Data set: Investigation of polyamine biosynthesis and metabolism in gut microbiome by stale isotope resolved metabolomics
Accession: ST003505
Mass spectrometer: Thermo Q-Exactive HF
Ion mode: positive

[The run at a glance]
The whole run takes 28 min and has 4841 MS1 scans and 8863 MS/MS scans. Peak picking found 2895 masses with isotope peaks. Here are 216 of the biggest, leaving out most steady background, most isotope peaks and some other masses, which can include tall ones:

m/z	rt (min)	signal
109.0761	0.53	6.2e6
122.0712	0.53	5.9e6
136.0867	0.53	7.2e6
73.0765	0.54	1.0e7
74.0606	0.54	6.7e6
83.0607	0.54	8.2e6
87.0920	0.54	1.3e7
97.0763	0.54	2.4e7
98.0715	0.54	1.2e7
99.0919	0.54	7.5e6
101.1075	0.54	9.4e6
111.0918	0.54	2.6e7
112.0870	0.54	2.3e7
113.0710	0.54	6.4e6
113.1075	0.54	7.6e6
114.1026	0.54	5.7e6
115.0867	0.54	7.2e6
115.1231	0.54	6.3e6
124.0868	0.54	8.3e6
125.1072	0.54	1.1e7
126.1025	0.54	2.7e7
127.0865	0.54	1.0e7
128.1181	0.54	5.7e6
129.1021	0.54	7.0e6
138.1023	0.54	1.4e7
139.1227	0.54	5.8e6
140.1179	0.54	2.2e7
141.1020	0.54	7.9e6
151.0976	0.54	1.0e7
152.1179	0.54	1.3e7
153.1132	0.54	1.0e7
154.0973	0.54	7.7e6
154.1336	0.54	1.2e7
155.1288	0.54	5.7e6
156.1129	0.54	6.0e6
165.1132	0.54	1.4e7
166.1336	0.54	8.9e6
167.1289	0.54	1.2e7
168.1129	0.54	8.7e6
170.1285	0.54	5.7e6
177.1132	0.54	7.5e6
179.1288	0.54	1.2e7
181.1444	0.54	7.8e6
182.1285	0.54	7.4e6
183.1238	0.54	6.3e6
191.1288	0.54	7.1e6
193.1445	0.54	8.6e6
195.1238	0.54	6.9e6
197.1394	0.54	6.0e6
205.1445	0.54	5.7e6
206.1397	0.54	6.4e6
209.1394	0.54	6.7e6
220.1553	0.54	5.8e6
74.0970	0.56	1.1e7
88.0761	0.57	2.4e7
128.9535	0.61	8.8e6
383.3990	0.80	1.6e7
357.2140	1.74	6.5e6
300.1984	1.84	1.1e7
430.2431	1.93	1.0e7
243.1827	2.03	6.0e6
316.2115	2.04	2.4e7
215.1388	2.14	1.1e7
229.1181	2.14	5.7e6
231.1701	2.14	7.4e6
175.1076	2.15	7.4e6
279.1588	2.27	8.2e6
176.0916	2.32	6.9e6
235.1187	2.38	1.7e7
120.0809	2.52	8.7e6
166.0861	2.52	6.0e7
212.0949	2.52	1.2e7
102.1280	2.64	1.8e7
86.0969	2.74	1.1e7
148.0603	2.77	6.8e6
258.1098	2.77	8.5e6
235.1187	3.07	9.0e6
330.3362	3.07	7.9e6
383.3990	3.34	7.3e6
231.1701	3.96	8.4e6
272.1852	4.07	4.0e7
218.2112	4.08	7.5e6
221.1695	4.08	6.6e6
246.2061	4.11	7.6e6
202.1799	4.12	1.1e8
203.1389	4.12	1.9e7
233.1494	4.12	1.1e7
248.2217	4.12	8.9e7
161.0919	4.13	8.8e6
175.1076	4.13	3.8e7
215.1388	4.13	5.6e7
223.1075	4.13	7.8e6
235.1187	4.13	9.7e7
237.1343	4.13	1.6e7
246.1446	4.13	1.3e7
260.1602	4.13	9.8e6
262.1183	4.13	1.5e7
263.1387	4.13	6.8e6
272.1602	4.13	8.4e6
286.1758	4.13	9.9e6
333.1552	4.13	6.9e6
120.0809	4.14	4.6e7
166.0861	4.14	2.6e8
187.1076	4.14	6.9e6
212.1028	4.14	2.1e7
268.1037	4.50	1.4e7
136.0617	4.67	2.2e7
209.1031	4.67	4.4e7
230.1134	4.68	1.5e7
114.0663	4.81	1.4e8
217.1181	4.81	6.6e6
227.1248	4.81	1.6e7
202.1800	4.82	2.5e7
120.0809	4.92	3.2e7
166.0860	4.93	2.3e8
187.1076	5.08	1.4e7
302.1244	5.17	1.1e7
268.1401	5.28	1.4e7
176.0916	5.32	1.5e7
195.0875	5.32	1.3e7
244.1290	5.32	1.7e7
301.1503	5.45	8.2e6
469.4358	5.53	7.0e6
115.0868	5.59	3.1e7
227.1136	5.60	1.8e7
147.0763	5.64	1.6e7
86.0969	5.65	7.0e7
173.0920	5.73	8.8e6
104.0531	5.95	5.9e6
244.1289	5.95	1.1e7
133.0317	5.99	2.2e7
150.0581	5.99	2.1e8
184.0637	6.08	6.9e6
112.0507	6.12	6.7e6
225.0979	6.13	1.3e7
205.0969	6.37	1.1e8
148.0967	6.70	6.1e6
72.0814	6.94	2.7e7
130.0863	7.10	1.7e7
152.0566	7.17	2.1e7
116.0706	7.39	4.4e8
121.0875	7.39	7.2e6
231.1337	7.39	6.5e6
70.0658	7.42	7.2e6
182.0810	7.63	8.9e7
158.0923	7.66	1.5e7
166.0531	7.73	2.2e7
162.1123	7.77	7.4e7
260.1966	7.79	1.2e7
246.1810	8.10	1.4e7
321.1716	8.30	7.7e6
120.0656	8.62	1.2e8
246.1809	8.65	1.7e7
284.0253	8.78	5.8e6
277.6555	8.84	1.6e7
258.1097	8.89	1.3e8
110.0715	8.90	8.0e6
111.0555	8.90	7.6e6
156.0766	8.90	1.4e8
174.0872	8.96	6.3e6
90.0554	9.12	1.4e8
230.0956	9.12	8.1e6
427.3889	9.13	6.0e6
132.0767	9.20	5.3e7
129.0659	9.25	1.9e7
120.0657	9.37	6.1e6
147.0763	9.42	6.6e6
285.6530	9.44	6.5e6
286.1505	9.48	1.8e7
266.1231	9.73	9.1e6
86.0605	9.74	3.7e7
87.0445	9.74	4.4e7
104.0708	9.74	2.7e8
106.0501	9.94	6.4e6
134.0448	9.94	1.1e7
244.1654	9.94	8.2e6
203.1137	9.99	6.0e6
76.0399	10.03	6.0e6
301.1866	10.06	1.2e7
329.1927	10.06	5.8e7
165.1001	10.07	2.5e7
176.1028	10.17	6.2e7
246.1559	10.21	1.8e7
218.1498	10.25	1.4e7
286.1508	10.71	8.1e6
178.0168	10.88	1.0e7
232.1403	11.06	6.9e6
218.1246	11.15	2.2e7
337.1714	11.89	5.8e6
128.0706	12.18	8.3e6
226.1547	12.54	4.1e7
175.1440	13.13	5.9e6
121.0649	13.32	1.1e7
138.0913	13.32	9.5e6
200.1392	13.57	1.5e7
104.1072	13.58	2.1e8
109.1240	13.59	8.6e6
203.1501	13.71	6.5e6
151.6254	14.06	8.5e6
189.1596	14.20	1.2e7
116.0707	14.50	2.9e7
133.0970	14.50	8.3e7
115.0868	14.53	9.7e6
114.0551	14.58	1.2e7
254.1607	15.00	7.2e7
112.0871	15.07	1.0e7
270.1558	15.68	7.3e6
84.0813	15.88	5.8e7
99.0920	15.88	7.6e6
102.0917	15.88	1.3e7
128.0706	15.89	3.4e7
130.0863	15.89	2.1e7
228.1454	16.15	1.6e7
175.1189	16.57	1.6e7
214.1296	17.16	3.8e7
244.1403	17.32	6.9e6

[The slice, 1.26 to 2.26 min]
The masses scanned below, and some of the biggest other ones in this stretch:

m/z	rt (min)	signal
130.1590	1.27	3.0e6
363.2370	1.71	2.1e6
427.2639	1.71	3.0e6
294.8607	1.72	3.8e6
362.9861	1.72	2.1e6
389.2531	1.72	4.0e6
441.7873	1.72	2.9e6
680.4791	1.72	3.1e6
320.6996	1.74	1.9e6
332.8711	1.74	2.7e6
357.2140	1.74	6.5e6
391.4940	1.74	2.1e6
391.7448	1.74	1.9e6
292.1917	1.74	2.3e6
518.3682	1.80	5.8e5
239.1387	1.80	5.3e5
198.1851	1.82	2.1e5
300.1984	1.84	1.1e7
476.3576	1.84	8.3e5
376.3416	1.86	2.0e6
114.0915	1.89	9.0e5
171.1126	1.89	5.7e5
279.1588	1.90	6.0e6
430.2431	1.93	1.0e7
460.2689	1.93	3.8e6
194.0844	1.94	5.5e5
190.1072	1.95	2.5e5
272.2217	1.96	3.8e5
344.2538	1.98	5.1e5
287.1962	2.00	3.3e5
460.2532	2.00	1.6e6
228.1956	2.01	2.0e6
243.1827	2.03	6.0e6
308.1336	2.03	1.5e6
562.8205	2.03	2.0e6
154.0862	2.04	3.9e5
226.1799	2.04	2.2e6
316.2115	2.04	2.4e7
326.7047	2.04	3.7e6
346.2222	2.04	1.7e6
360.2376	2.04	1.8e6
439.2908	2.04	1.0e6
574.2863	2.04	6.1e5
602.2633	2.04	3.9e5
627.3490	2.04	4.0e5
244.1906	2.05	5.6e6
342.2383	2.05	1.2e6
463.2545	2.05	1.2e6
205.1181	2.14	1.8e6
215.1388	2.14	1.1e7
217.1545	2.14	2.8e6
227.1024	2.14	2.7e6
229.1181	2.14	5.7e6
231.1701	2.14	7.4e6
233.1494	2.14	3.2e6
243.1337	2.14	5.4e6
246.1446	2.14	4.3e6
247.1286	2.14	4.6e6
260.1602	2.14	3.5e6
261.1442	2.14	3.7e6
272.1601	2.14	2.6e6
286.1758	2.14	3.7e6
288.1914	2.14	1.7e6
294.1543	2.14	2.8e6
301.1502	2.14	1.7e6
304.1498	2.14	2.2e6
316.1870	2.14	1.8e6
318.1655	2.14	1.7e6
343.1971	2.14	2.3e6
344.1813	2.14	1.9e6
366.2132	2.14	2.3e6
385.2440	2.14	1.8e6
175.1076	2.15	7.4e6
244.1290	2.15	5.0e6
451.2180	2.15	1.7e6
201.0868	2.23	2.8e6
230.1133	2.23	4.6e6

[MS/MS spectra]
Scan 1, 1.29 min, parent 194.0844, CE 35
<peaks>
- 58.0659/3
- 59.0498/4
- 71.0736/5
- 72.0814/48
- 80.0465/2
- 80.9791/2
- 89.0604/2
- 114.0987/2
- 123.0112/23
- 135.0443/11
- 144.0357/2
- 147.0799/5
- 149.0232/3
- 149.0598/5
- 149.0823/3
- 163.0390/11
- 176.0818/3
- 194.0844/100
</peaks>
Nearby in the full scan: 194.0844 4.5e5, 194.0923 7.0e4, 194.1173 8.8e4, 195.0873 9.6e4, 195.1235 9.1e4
Small ions: 89.0604 C4H9O2+, 72.0814 C4H10N+, 59.0498 C3H7O+.

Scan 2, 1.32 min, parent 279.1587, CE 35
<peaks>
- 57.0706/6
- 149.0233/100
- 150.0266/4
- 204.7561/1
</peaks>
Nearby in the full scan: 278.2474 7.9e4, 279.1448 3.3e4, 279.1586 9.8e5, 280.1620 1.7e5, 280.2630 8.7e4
Ion C16H23O4+, likely [M+H]+ of C16H22O4; structure open. Class: Benzene and substituted derivatives.
Annotated peaks: 149.0233 C8H5O3+ (C8H18O lost) | 57.0706 C4H9+

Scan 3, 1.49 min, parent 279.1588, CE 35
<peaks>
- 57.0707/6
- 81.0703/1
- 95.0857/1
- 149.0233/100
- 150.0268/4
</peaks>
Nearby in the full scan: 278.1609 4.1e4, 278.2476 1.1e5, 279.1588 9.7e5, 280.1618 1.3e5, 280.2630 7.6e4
Ion C16H23O4+, likely [M+H]+ of C16H22O4; structure open. Class: Benzene and substituted derivatives.
Annotated peaks: 149.0233 C8H5O3+ (C8H18O lost) | 57.0707 C4H9+

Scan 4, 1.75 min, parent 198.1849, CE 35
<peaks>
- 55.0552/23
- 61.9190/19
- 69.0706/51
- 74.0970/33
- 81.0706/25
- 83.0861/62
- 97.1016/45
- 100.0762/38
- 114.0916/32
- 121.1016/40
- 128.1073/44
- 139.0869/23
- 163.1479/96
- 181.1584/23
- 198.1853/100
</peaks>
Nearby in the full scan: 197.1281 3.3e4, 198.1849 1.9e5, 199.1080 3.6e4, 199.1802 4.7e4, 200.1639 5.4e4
Composition C12H24NO+; not identified further.
Annotated peaks: 198.1853 precursor | 181.1584 C12H21O+ (NH3 lost) | 163.1479 C12H19+ (H2O + NH3 lost) | 128.1073 C7H14NO+ (C5H10 lost) | 121.1016 C9H13+ | 114.0916 C6H12NO+ (C6H12 lost) | 100.0762 C5H10NO+ (C7H14 lost) | 97.1016 C7H13+ (C5H11NO lost) | 83.0861 C6H11+ (C6H13NO lost) | 81.0706 C6H9+ (C6H15NO lost) | 74.0970 C4H12N+ (C8H12O lost) | 69.0706 C5H9+ (C7H15NO lost) | 55.0552 C4H7+ (C8H17NO lost)

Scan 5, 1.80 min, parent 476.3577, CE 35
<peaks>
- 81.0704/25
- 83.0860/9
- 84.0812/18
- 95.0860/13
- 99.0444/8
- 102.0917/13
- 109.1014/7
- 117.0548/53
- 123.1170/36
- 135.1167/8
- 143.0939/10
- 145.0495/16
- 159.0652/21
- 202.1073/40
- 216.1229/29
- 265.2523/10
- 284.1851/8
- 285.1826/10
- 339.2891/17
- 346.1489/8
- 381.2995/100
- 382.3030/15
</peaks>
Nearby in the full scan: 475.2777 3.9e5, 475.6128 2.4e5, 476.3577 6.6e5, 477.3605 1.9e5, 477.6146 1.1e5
Composition C25H50NO7+; not identified further.
Annotated peaks: 339.2891 C21H39O3+ (C4H11NO4 lost) | 265.2523 C18H33O+ | 216.1229 C10H18NO4+ | 202.1073 C9H16NO4+ | 159.0652 C7H11O4+ | 145.0495 C6H9O4+ | 135.1167 C10H15+ | 123.1170 C9H15+ | 117.0548 C5H9O3+ | 109.1014 C8H13+ | 99.0444 C5H7O2+ | 95.0860 C7H11+ | 83.0860 C6H11+ | 81.0704 C6H9+

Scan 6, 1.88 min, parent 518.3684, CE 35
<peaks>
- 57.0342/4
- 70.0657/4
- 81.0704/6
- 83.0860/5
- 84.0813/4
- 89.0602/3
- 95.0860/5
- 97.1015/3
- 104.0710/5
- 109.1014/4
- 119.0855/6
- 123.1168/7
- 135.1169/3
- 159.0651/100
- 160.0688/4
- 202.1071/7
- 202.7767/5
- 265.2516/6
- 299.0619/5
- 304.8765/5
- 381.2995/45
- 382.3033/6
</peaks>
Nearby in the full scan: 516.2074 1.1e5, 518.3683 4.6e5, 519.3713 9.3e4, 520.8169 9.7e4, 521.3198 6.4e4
Ion C27H52NO8+, likely [M+NH4]+ of C27H48O8; structure open.
Structure candidates for C27H48O8 [M+NH4]+, most likely first: 0.45 2,3-diacetyloxypropyl 12-acetyloxyoctadecanoate, CCCCCCC(CCCCCCCCCCC(=O)OCC(COC(C)=O)OC(C)=O)OC(C)=O | 0.07 1,3-diacetyloxypropan-2-yl 12-acetyloxyoctadecanoate, CCCCCCC(CCCCCCCCCCC(=O)OC(COC(C)=O)COC(C)=O)OC(C)=O | 0.06 CCCCCCCC(CCCCCCCCCC(=O)OCC(COC(C)=O)OC(C)=O)OC(C)=O | 0.04 2,3-diacetyloxypropyl 9-acetyloxyoctadecanoate, CCCCCCCCCC(CCCCCCCC(=O)OCC(COC(C)=O)OC(C)=O)OC(C)=O | 0.03 1,3-diacetyloxypropan-2-yl 10-acetyloxyoctadecanoate, CCCCCCCCC(CCCCCCCCC(=O)OC(COC(C)=O)COC(C)=O)OC(C)=O | 0.35 other
Annotated peaks: 202.1071 C9H16NO4+ | 159.0651 C7H11O4+ | 123.1168 C9H15+ | 119.0855 C9H11+ | 109.1014 C8H13+ | 95.0860 C7H11+ | 83.0860 C6H11+ | 81.0704 C6H9+

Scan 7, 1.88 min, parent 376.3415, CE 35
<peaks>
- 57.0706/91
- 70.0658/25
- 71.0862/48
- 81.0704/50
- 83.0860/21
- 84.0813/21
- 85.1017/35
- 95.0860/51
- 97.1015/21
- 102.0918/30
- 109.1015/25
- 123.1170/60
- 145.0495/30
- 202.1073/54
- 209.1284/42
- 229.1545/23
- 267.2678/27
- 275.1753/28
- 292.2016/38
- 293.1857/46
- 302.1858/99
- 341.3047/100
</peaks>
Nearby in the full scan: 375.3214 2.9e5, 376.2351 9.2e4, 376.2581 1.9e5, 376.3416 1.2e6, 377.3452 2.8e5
Composition C21H46NO4+; not identified further.
Annotated peaks: 341.3047 C21H41O3+ (H2O + NH3 lost) | 123.1170 C9H15+ | 109.1015 C8H13+ | 97.1015 C7H13+ | 95.0860 C7H11+ | 85.1017 C6H13+ | 83.0860 C6H11+ | 81.0704 C6H9+ | 71.0862 C5H11+ | 57.0706 C4H9+

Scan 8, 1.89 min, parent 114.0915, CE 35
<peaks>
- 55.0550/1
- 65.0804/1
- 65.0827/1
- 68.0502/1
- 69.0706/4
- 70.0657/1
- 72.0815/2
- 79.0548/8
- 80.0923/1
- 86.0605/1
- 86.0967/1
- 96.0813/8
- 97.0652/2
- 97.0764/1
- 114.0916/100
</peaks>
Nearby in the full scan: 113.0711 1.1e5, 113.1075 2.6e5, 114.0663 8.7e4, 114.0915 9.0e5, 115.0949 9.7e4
Composition C6H12NO+; not identified further.
Annotated peaks: 114.0916 precursor | 97.0652 C6H9O+ (NH3 lost) | 96.0813 C6H10N+ (H2O lost) | 86.0967 C5H12N+ (CO lost) | 86.0605 C4H8NO+ (C2H4 lost) | 79.0548 C6H7+ (H2O + NH3 lost) | 72.0815 C4H10N+ (C2H2O lost) | 70.0657 C4H8N+ (C2H4O lost) | 69.0706 C5H9+ (CH3NO lost) | 68.0502 C4H6N+ (C2H6O lost) | 55.0550 C4H7+ (C2H5NO lost)

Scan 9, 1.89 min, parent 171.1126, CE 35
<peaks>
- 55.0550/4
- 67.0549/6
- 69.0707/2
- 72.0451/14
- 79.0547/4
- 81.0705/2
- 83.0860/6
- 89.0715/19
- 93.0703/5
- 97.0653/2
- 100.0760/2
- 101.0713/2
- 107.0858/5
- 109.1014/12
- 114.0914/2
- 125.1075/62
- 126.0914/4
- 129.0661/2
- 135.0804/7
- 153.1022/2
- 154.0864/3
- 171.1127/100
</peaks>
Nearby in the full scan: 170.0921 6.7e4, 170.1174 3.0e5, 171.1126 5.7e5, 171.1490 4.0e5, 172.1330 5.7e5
Composition C8H15N2O2+; not identified further. Class: Carboxylic acids and derivatives.
Annotated peaks: 171.1127 precursor | 154.0864 C8H12NO2+ (NH3 lost) | 126.0914 C7H12NO+ (CH3NO lost) | 125.1075 C7H13N2+ (CH2O2 lost) | 93.0703 C7H9+ (CH6N2O2 lost) | 89.0715 C3H9N2O+ (C5H6O lost) | 83.0860 C6H11+ (C2H4N2O2 lost) | 79.0547 C6H7+ (C2H8N2O2 lost) | 72.0451 C3H6NO+ (C5H9NO lost) | 67.0549 C5H7+ (C3H8N2O2 lost) | 55.0550 C4H7+ (C4H8N2O2 lost)

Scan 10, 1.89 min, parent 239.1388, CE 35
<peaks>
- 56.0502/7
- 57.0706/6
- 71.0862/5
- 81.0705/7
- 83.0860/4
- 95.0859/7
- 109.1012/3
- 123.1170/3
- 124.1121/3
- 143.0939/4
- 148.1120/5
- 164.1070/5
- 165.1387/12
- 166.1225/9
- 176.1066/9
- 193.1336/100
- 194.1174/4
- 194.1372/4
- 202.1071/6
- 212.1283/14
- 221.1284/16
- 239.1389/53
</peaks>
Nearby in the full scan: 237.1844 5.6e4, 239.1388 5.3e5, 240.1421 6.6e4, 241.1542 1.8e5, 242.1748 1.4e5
Composition C12H19N2O3+; not identified further. Class: Carboxylic acids and derivatives.
Structure candidates for C12H18N2O3 [M+H]+, most likely first: 0.04 O=C(O)C1C2CNCC(C2)C2CCCC(=O)N21 | 0.04 2-amino-6-(2-formyl-5-methylpyrrol-1-yl)hexanoic acid, Cc1ccc(C=O)n1CCCCC(N)C(=O)O (in silico) | 0.03 O=C(O)C1CC2(CN1)CC1(CCCC1)NC2=O | 0.89 other
Annotated peaks: 239.1389 precursor | 221.1284 C12H17N2O2+ (H2O lost) | 212.1283 C11H18NO3+ (HCN lost) | 194.1174 C11H16NO2+ (CH3NO lost) | 193.1336 C11H17N2O+ (CH2O2 lost) | 176.1066 C11H14NO+ (CH5NO2 lost) | 166.1225 C10H16NO+ (C2H3NO2 lost) | 165.1387 C10H17N2+ (C2H2O3 lost) | 164.1070 C10H14NO+ (C2H5NO2 lost) | 148.1120 C10H14N+ (C2H5NO3 lost) | 95.0859 C7H11+ (C5H8N2O3 lost) | 81.0705 C6H9+ (C6H10N2O3 lost) | 71.0862 C5H11+ (C7H8N2O3 lost) | 57.0706 C4H9+ (C8H10N2O3 lost) | 56.0502 C3H6N+ (C9H13NO3 lost)

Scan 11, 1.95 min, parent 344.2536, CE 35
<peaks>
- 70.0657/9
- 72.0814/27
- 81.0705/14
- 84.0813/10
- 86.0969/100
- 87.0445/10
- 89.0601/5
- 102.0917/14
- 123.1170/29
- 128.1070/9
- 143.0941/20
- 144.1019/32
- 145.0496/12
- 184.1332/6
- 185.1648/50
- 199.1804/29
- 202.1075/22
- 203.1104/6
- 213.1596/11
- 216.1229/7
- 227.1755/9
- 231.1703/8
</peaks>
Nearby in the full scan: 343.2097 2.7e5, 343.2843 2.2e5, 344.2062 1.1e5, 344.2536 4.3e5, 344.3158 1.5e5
Ion C17H34N3O4+, likely [M+H]+ of C17H33N3O4; structure open. A better scan would help confirm this. The spectrum may be mixed.
Annotated peaks: 231.1703 C11H23N2O3+ (C6H11NO lost) | 227.1755 C12H23N2O2+ (C5H11NO2 lost) | 216.1229 C10H18NO4+ (C7H16N2 lost) | 213.1596 C11H21N2O2+ (C6H13NO2 lost) | 202.1075 C9H16NO4+ (C8H18N2 lost) | 199.1804 C11H23N2O+ (C6H11NO3 lost) | 185.1648 C10H21N2O+ (C7H13NO3 lost) | 184.1332 C10H18NO2+ (C7H16N2O2 lost) | 145.0496 C6H9O4+ (C11H25N3 lost) | 144.1019 C7H14NO2+ | 128.1070 C7H14NO+ | 123.1170 C9H15+ | 102.0917 C5H12NO+ | 87.0445 C4H7O2+ | 86.0969 C5H12N+ | 84.0813 C5H10N+ | 81.0705 C6H9+ | 72.0814 C4H10N+ | 70.0657 C4H8N+

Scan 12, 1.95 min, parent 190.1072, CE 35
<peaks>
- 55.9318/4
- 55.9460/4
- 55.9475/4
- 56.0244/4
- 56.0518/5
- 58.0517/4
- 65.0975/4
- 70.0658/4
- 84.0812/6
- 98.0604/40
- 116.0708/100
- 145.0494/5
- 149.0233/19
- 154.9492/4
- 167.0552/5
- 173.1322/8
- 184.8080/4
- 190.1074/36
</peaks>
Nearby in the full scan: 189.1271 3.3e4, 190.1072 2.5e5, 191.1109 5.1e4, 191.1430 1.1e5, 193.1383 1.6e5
Best ion formula, uncertain: C8H16NO4+. This spectrum alone may not be enough to confirm it.
Annotated peaks: 190.1074 precursor | 145.0494 C6H9O4+ (C2H7N lost) | 116.0708 C5H10NO2+ (C3H6O2 lost) | 98.0604 C5H8NO+ (C3H8O3 lost) | 84.0812 C5H10N+ (C3H6O4 lost) | 70.0658 C4H8N+ (C4H8O4 lost)

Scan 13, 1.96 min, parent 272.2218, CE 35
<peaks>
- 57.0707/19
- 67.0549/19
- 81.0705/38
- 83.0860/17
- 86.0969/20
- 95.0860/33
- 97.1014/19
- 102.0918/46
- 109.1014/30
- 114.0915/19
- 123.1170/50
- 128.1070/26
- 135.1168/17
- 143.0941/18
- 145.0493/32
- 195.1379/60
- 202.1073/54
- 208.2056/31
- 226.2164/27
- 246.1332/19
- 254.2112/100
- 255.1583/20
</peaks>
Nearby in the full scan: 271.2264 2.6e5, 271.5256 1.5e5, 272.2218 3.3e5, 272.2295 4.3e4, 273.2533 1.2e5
Composition C15H30NO3+; not identified further.
Annotated peaks: 254.2112 C15H28NO2+ (H2O lost) | 226.2164 C14H28NO+ (CH2O2 lost) | 208.2056 C14H26N+ (CH2O2 + H2O lost) | 195.1379 C12H19O2+ | 135.1168 C10H15+ | 128.1070 C7H14NO+ (C8H16O2 lost) | 123.1170 C9H15+ (C6H15NO3 lost) | 114.0915 C6H12NO+ (C9H18O2 lost) | 109.1014 C8H13+ (C7H17NO3 lost) | 102.0918 C5H12NO+ (C10H18O2 lost) | 97.1014 C7H13+ (C8H17NO3 lost) | 95.0860 C7H11+ (C8H19NO3 lost) | 86.0969 C5H12N+ (C10H18O3 lost) | 83.0860 C6H11+ (C9H19NO3 lost) | 81.0705 C6H9+ (C9H21NO3 lost) | 67.0549 C5H7+ | 57.0707 C4H9+

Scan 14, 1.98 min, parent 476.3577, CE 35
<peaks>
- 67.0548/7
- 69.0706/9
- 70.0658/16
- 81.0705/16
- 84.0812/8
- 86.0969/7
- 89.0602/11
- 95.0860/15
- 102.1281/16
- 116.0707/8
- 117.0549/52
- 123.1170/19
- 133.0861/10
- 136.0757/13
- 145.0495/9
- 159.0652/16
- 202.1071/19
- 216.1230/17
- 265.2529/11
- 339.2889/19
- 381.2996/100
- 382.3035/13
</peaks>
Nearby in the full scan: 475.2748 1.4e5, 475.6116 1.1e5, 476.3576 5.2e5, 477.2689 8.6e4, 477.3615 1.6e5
Ion C25H50NO7+, likely [M+NH4]+ of C25H46O7; structure open.
Annotated peaks: 381.2996 C23H41O4+ | 265.2529 C18H33O+ | 216.1230 C10H18NO4+ | 202.1071 C9H16NO4+ | 159.0652 C7H11O4+ | 145.0495 C6H9O4+ | 123.1170 C9H15+ | 117.0549 C5H9O3+ | 95.0860 C7H11+ | 81.0705 C6H9+ | 69.0706 C5H9+ | 67.0548 C5H7+

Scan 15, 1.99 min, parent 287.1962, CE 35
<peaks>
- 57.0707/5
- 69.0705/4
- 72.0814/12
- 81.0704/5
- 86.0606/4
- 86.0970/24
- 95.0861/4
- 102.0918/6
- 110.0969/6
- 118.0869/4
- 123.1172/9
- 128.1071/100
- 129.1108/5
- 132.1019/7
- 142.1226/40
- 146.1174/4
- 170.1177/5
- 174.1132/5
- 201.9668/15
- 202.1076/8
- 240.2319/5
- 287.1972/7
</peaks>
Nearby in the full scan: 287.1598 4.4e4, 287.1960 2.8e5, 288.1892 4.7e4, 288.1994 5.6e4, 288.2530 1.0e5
Ion C14H27N2O4+, likely [M+H]+ of C14H26N2O4; structure open.
Annotated peaks: 287.1972 precursor | 202.1076 C9H16NO4+ (C5H11N lost) | 174.1132 C8H16NO3+ (C6H11NO lost) | 170.1177 C9H16NO2+ (C5H11NO2 lost) | 146.1174 C7H16NO2+ (C7H11NO2 lost) | 142.1226 C8H16NO+ (C6H11NO3 lost) | 132.1019 C6H14NO2+ (C8H13NO2 lost) | 128.1071 C7H14NO+ (C7H13NO3 lost) | 123.1172 C9H15+ (C5H12N2O4 lost) | 118.0869 C5H12NO2+ (C9H15NO2 lost) | 110.0969 C7H12N+ (C7H15NO4 lost) | 102.0918 C5H12NO+ (C9H15NO3 lost) | 86.0970 C5H12N+ | 81.0704 C6H9+ | 72.0814 C4H10N+ | 69.0705 C5H9+ | 57.0707 C4H9+

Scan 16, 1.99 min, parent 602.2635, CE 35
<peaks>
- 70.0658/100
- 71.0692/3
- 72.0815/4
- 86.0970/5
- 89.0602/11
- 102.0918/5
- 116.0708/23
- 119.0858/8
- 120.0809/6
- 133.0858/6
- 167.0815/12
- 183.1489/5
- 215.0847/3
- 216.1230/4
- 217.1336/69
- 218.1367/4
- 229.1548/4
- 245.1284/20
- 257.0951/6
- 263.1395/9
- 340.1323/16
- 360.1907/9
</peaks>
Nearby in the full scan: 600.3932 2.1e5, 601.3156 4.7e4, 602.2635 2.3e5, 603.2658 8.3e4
Ion C29H40N5O7S+, likely [M+H]+ of C29H39N5O7S; structure open. Class: Polypeptides.
Structure candidates for C29H39N5O7S [M+H]+, most likely first: 0.21 CSCCC(NC(=O)C1CCC(=O)N1)C(=O)N1CCCC1C(=O)NC(Cc1ccccc1)C(=O)N1CCCC1C(=O)O (in silico) | 0.79 other
Annotated peaks: 340.1323 C15H22N3O4S+ | 263.1395 C14H19N2O3+ | 245.1284 C14H17N2O2+ | 217.1336 C13H17N2O+ | 216.1230 C10H18NO4+ | 183.1489 C10H19N2O+ | 167.0815 C8H11N2O2+ | 120.0809 C8H10N+ | 119.0858 C9H11+ | 116.0708 C5H10NO2+ | 102.0918 C5H12NO+ | 86.0970 C5H12N+ | 72.0815 C4H10N+ | 70.0658 C4H8N+

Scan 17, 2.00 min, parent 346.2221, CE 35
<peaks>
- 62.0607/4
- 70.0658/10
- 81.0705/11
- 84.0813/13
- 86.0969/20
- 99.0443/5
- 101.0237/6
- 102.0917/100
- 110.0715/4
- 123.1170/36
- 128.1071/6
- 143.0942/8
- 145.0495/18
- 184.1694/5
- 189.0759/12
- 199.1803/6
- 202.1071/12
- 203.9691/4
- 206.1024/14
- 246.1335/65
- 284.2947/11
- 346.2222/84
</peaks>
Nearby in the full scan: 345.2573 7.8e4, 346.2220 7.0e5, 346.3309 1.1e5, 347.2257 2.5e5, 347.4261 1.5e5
Ion C17H32NO6+, likely [M+H]+ of C17H31NO6; structure open.
Structure candidates for C17H31NO6 [M+H]+, most likely first: 0.13 CC1(C)CC(O)CC(C)(C)N1CCOC(=O)CCC(=O)OCCO (in silico) | 0.87 other
Annotated peaks: 346.2222 precursor | 246.1335 C11H20NO5+ (C6H12O lost) | 206.1024 C8H16NO5+ (C9H16O lost) | 202.1071 C9H16NO4+ (C8H16O2 lost) | 189.0759 C8H13O5+ (C9H19NO lost) | 184.1694 C11H22NO+ (C6H10O5 lost) | 145.0495 C6H9O4+ | 128.1071 C7H14NO+ | 123.1170 C9H15+ | 102.0917 C5H12NO+ | 101.0237 C4H5O3+ | 99.0443 C5H7O2+ | 86.0969 C5H12N+ | 84.0813 C5H10N+ | 81.0705 C6H9+ | 70.0658 C4H8N+ | 62.0607 C2H8NO+

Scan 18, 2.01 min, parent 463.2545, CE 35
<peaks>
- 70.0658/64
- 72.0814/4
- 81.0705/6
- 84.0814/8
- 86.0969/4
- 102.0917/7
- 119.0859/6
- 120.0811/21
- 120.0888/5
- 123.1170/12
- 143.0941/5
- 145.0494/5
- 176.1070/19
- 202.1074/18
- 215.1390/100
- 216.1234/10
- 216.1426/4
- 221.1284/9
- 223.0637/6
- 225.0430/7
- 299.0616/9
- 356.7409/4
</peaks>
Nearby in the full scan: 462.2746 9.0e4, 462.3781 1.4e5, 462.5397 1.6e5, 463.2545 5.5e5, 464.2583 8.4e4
Ion C23H35N4O6+, likely [M+H]+ of C23H34N4O6; structure open.
Annotated peaks: 221.1284 C12H17N2O2+ | 216.1234 C10H18NO4+ | 215.1390 C10H19N2O3+ | 202.1074 C9H16NO4+ | 176.1070 C11H14NO+ | 145.0494 C6H9O4+ | 123.1170 C9H15+ | 120.0811 C8H10N+ | 119.0859 C9H11+ | 102.0917 C5H12NO+ | 84.0814 C5H10N+ | 81.0705 C6H9+ | 70.0658 C4H8N+

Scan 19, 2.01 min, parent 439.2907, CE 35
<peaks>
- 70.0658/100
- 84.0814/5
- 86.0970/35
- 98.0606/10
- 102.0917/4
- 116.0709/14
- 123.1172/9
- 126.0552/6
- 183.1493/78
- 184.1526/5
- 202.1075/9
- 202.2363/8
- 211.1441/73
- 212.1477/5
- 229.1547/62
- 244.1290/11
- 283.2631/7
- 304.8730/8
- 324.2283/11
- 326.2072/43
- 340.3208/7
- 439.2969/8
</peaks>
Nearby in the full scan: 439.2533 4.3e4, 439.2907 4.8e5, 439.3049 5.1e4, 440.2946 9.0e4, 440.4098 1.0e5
Ion C22H39N4O5+, likely [M+H]+ of C22H38N4O5; structure open. Class: Polypeptides.
Structure candidates for C22H38N4O5 [M+H]+, most likely first: 0.04 CC(C)CC(N)C(=O)N1CCCC1C(=O)N1CCCC1C(=O)NC(CC(C)C)C(=O)O | 0.04 CCC(C)C(NC(=O)C1CCCN1C(=O)C1CCCN1C(=O)C(N)CC(C)C)C(=O)O (in silico) | 0.03 CCC(C)C(N)C(=O)N1CCCC1C(=O)N1CCCC1C(=O)NC(C(=O)O)C(C)CC (in silico) | 0.03 CCC(C)C(N)C(=O)N1CCCC1C(=O)N1CCCC1C(=O)NC(CC(C)C)C(=O)O (in silico) | 0.86 other
Annotated peaks: 439.2969 precursor | 326.2072 C16H28N3O4+ (C6H11NO lost) | 324.2283 C17H30N3O3+ (C5H9NO2 lost) | 283.2631 C18H35O2+ (C4H4N4O3 lost) | 244.1290 C10H18N3O4+ (C12H21NO lost) | 229.1547 C11H21N2O3+ | 211.1441 C11H19N2O2+ | 202.1075 C9H16NO4+ | 183.1493 C10H19N2O+ | 126.0552 C6H8NO2+ | 123.1172 C9H15+ | 116.0709 C5H10NO2+ | 102.0917 C5H12NO+ | 98.0606 C5H8NO+ | 86.0970 C5H12N+ | 84.0814 C5H10N+ | 70.0658 C4H8N+

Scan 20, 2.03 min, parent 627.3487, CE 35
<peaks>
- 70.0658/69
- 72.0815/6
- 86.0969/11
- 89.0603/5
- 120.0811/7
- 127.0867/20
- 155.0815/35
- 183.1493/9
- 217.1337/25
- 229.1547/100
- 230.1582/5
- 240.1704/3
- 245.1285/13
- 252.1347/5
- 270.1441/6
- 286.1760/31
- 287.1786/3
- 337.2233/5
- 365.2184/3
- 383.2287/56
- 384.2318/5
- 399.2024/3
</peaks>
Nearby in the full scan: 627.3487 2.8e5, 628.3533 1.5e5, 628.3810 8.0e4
[M+H]+ of C32H46N6O7; a weak lead is Isoleucine, L-prolyl-phenylalanyl-prolylglycyl-prolyl-, CCC(C)C(NC(=O)C1CCCN1C(=O)CNC(=O)C1CCCN1C(=O)C(Cc1ccccc1)NC(=O)C1CCCN1)C(=O)O or something close to it. Class: Polypeptides.
Annotated peaks: 383.2287 C18H31N4O5+ | 286.1760 C13H24N3O4+ | 252.1347 C12H18N3O3+ | 245.1285 C14H17N2O2+ | 229.1547 C11H21N2O3+ | 217.1337 C13H17N2O+ | 183.1493 C10H19N2O+ | 155.0815 C7H11N2O2+ | 127.0867 C6H11N2O+ | 120.0811 C8H10N+ | 86.0969 C5H12N+ | 72.0815 C4H10N+ | 70.0658 C4H8N+

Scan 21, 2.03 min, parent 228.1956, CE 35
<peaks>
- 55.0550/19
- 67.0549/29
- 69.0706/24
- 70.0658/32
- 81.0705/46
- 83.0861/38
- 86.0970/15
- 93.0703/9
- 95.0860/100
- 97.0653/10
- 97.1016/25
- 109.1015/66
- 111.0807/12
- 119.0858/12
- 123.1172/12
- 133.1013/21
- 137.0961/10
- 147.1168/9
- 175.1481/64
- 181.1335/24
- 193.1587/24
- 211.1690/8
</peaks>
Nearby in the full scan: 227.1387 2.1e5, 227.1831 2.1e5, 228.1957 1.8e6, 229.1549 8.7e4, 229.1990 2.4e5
Composition C13H26NO2+; not identified further. Class: Fatty Acyls.
Annotated peaks: 211.1690 C13H23O2+ (NH3 lost) | 193.1587 C13H21O+ (H2O + NH3 lost) | 175.1481 C13H19+ (2 H2O + NH3 lost) | 147.1168 C11H15+ | 133.1013 C10H13+ | 123.1172 C9H15+ (C4H11NO2 lost) | 119.0858 C9H11+ | 111.0807 C7H11O+ (C6H15NO lost) | 109.1015 C8H13+ (C5H13NO2 lost) | 97.1016 C7H13+ (C6H13NO2 lost) | 97.0653 C6H9O+ (C7H17NO lost) | 95.0860 C7H11+ (C6H15NO2 lost) | 93.0703 C7H9+ | 86.0970 C5H12N+ (C8H14O2 lost) | 83.0861 C6H11+ (C7H15NO2 lost) | 81.0705 C6H9+ (C7H17NO2 lost) | 70.0658 C4H8N+ (C9H18O2 lost) | 69.0706 C5H9+ (C8H17NO2 lost) | 67.0549 C5H7+ (C8H19NO2 lost) | 55.0550 C4H7+ (C9H19NO2 lost)

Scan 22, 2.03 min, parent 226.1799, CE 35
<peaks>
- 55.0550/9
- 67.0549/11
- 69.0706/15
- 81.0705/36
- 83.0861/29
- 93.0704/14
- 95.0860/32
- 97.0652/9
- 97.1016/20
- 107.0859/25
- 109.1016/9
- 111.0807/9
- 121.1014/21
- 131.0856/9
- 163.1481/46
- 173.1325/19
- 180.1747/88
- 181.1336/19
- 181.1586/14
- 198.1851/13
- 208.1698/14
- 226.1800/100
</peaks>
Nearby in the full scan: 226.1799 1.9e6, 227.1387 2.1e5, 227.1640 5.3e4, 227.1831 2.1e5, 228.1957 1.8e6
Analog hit: FA 13:1;O2 | [M+H-H2O]+ | delta -0.9840 | +HN -O. That gives C13H24NO2+. The link is tentative.
Annotated peaks: 226.1800 precursor | 181.1586 C12H21O+ (CH3NO lost) | 180.1747 C12H22N+ (CH2O2 lost) | 163.1481 C12H19+ (CH5NO2 lost) | 121.1014 C9H13+ (C4H11NO2 lost) | 111.0807 C7H11O+ (C6H13NO lost) | 109.1016 C8H13+ (C5H11NO2 lost) | 107.0859 C8H11+ (C5H13NO2 lost) | 97.1016 C7H13+ (C6H11NO2 lost) | 97.0652 C6H9O+ (C7H15NO lost) | 95.0860 C7H11+ (C6H13NO2 lost) | 93.0704 C7H9+ (C6H15NO2 lost) | 83.0861 C6H11+ (C7H13NO2 lost) | 81.0705 C6H9+ (C7H15NO2 lost) | 69.0706 C5H9+ (C8H15NO2 lost) | 67.0549 C5H7+ (C8H17NO2 lost) | 55.0550 C4H7+ (C9H17NO2 lost)

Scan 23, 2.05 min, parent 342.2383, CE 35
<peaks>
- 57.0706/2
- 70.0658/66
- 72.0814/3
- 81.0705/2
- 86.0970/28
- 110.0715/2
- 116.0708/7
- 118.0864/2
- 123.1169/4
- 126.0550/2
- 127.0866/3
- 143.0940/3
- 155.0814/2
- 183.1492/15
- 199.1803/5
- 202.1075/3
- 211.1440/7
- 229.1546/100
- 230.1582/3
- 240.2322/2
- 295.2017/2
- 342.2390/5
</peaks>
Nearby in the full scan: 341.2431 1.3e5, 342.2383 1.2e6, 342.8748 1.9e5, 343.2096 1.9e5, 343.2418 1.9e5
Neutral formula C17H31N3O4 ([M+H]+); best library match diprotin A, SMILES CCC(C)C(N)C(=O)N1CCCC1C(=O)NC(C(=O)O)C(C)CC. Isomers are not excluded. (Organic acids and derivatives / Carboxylic acids and derivatives).
Annotated peaks: 342.2390 precursor | 229.1546 C11H21N2O3+ (C6H11NO lost) | 211.1440 C11H19N2O2+ (C6H13NO2 lost) | 183.1492 C10H19N2O+ (C7H13NO3 lost) | 126.0550 C6H8NO2+ | 118.0864 C5H12NO2+ | 116.0708 C5H10NO2+ | 86.0970 C5H12N+ | 72.0814 C4H10N+ | 70.0658 C4H8N+

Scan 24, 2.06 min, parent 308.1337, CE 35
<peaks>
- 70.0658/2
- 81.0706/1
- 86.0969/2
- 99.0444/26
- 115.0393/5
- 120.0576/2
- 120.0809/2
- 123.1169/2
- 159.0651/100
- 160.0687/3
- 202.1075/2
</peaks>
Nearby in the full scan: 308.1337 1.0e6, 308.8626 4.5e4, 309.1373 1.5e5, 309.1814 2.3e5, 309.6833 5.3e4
Composition C12H22NO8+; not identified further.
Annotated peaks: 159.0651 C7H11O4+ (C5H11NO4 lost) | 115.0393 C5H7O3+ (C7H15NO5 lost) | 99.0444 C5H7O2+

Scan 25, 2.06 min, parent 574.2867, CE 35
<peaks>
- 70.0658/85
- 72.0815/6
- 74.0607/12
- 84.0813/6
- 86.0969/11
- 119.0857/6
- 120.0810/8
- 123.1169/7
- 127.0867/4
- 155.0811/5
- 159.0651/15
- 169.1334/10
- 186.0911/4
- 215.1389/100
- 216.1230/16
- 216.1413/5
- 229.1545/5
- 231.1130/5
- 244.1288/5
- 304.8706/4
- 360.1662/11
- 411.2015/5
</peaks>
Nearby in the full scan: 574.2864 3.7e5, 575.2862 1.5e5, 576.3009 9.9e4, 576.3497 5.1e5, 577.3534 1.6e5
Ion C28H40N5O8+, likely [M+H]+ of C28H39N5O8; structure open. Class: Polypeptides.
Structure candidates for C28H39N5O8 [M+H]+, most likely first: 0.12 CC(C)C(NC(=O)C1CCCN1C(=O)C(NC(=O)C(Cc1ccccc1)NC(=O)C1CCC(=O)N1)C(C)O)C(=O)O (in silico) | 0.88 other
Annotated peaks: 411.2015 C21H31O8+ (C7H9N5 lost) | 244.1288 C10H18N3O4+ | 231.1130 C13H15N2O2+ | 229.1545 C11H21N2O3+ | 216.1230 C10H18NO4+ | 215.1389 C10H19N2O3+ | 169.1334 C9H17N2O+ | 159.0651 C7H11O4+ | 155.0811 C7H11N2O2+ | 127.0867 C6H11N2O+ | 123.1169 C9H15+ | 120.0810 C8H10N+ | 119.0857 C9H11+ | 86.0969 C5H12N+ | 84.0813 C5H10N+ | 74.0607 C3H8NO+ | 72.0815 C4H10N+ | 70.0658 C4H8N+

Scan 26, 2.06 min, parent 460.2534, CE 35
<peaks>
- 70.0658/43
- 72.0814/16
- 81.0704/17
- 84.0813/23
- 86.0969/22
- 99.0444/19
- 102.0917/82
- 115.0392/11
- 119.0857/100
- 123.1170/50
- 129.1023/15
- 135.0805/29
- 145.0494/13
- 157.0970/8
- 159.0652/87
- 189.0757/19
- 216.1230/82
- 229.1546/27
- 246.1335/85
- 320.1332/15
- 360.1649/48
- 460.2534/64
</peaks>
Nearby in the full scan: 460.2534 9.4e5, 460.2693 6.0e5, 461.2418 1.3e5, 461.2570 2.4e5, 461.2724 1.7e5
Tentative formulas, best first: C22H38NO9+, score 0.89. If C22H38NO9+: assigned product ions: 360.1649 C16H26NO8+, 246.1335 C11H20NO5+, 216.1230 C10H18NO4+, 189.0757 C8H13O5+, 159.0652 C7H11O4+, 145.0494 C6H9O4+, 135.0805 C9H11O+, 123.1170 C9H15+, 119.0857 C9H11+, 115.0392 C5H7O3+, 99.0444 C5H7O2+, 81.0704 C6H9+.

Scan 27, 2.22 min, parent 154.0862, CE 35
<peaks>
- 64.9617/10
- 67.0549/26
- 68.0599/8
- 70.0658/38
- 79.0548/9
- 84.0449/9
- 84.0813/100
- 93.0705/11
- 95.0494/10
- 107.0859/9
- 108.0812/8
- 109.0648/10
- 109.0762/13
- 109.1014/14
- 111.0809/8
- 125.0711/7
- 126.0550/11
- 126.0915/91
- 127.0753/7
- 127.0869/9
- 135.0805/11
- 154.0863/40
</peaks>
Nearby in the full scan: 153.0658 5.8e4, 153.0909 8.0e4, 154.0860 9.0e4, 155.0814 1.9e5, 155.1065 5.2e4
Composition C8H12NO2+; not identified further.
Annotated peaks: 154.0863 precursor | 127.0753 C7H11O2+ (HCN lost) | 126.0915 C7H12NO+ (CO lost) | 126.0550 C6H8NO2+ (C2H4 lost) | 111.0809 C7H11O+ (HNCO lost) | 109.0648 C7H9O+ (CH3NO lost) | 108.0812 C7H10N+ (CH2O2 lost) | 95.0494 C6H7O+ (C2H5NO lost) | 93.0705 C7H9+ (CH3NO2 lost) | 84.0813 C5H10N+ (C3H2O2 lost) | 84.0449 C4H6NO+ (C4H6O lost) | 79.0548 C6H7+ (C2H5NO2 lost) | 70.0658 C4H8N+ (C4H4O2 lost) | 67.0549 C5H7+ (C3H5NO2 lost)

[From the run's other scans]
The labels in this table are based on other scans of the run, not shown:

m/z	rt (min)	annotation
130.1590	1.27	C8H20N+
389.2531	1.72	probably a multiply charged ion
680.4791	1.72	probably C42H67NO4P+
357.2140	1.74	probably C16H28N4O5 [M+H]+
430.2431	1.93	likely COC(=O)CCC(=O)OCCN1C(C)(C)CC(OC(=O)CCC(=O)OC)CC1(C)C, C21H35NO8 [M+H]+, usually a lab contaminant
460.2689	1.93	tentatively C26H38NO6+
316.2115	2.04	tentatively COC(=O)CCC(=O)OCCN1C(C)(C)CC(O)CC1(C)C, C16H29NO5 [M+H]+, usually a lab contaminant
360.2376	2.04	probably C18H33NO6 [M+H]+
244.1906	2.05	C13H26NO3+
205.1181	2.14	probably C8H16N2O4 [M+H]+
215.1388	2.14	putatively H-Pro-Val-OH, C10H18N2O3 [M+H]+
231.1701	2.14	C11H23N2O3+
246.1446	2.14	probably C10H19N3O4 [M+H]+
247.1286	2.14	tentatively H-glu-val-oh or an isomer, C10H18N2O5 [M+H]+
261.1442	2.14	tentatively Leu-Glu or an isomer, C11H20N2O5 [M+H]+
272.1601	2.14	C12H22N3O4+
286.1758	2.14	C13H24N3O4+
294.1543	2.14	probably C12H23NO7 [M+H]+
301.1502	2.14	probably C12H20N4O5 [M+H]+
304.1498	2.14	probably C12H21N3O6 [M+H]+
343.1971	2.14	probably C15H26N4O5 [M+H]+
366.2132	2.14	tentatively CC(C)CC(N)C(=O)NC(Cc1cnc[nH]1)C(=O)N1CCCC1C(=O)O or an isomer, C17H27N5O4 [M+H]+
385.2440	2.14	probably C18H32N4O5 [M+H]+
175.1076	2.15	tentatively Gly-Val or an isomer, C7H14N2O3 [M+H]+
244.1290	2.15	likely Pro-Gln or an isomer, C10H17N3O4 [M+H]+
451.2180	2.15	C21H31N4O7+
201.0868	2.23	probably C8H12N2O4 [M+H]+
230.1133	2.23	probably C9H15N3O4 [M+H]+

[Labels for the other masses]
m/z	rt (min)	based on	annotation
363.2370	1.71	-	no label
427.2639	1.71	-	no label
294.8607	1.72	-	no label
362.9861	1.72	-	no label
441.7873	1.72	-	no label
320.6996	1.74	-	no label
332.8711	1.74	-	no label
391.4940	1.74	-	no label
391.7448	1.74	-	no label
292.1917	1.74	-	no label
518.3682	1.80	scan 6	probably C27H48O8 [M+NH4]+
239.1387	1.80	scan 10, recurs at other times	C12H19N2O3+ (perhaps background, or a peak's tail)
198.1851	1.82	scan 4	C12H24NO+
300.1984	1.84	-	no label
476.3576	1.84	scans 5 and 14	probably C25H46O7 [M+NH4]+
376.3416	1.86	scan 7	C21H46NO4+
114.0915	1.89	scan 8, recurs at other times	C6H12NO+ (perhaps background, or a peak's tail)
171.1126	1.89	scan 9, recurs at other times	C8H15N2O2+ (perhaps background, or a peak's tail)
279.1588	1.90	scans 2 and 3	probably C16H22O4 [M+H]+
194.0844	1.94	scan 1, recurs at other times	no label (perhaps background, or a peak's tail)
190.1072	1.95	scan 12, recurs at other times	tentatively C8H16NO4+ (perhaps background, or a peak's tail)
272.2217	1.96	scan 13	C15H30NO3+
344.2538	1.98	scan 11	probably C17H33N3O4 [M+H]+ (the spectrum may be mixed)
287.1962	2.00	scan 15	probably C14H26N2O4 [M+H]+
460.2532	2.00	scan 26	no label
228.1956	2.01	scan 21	C13H26NO2+
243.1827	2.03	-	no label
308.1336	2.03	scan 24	C12H22NO8+
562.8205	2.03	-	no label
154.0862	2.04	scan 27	C8H12NO2+
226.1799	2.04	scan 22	C13H24NO2+
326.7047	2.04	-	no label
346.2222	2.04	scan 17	probably C17H31NO6 [M+H]+
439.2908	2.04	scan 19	probably C22H38N4O5 [M+H]+
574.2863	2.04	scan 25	probably C28H39N5O8 [M+H]+
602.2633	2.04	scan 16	probably C29H39N5O7S [M+H]+
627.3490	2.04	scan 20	tentatively Isoleucine, L-prolyl-phenylalanyl-prolylglycyl-prolyl- or an isomer, C32H46N6O7 [M+H]+
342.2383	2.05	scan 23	putatively diprotin A or an isomer, C17H31N3O4 [M+H]+
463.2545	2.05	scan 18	probably C23H34N4O6 [M+H]+
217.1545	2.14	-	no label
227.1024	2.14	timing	probably [M+H-NH3]+ of the molecule that gives 244.1290 (likely Pro-Gln or an isomer)
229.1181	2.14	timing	probably [M+H-H2O]+ of the molecule that gives 247.1286 (tentatively H-glu-val-oh or an isomer)
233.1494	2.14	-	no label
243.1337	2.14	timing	probably [M+H-H2O]+ of the molecule that gives 261.1442 (tentatively Leu-Glu or an isomer)
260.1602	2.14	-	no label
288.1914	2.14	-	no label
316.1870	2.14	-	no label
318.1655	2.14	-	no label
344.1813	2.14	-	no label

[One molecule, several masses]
- At 2.14 min, 2 masses probably come from one molecule, tentatively H-glu-val-oh or an isomer (C10H18N2O5): 247.1286 [M+H]+ and 229.1181 [M+H-H2O]+.
- At 2.14 min, 2 masses probably come from one molecule, tentatively Leu-Glu or an isomer (C11H20N2O5): 261.1442 [M+H]+ and 243.1337 [M+H-H2O]+.
- At 2.15 min, 2 masses probably come from one molecule, likely Pro-Gln or an isomer (C10H17N3O4): 244.1290 [M+H]+ and 227.1024 [M+H-NH3]+.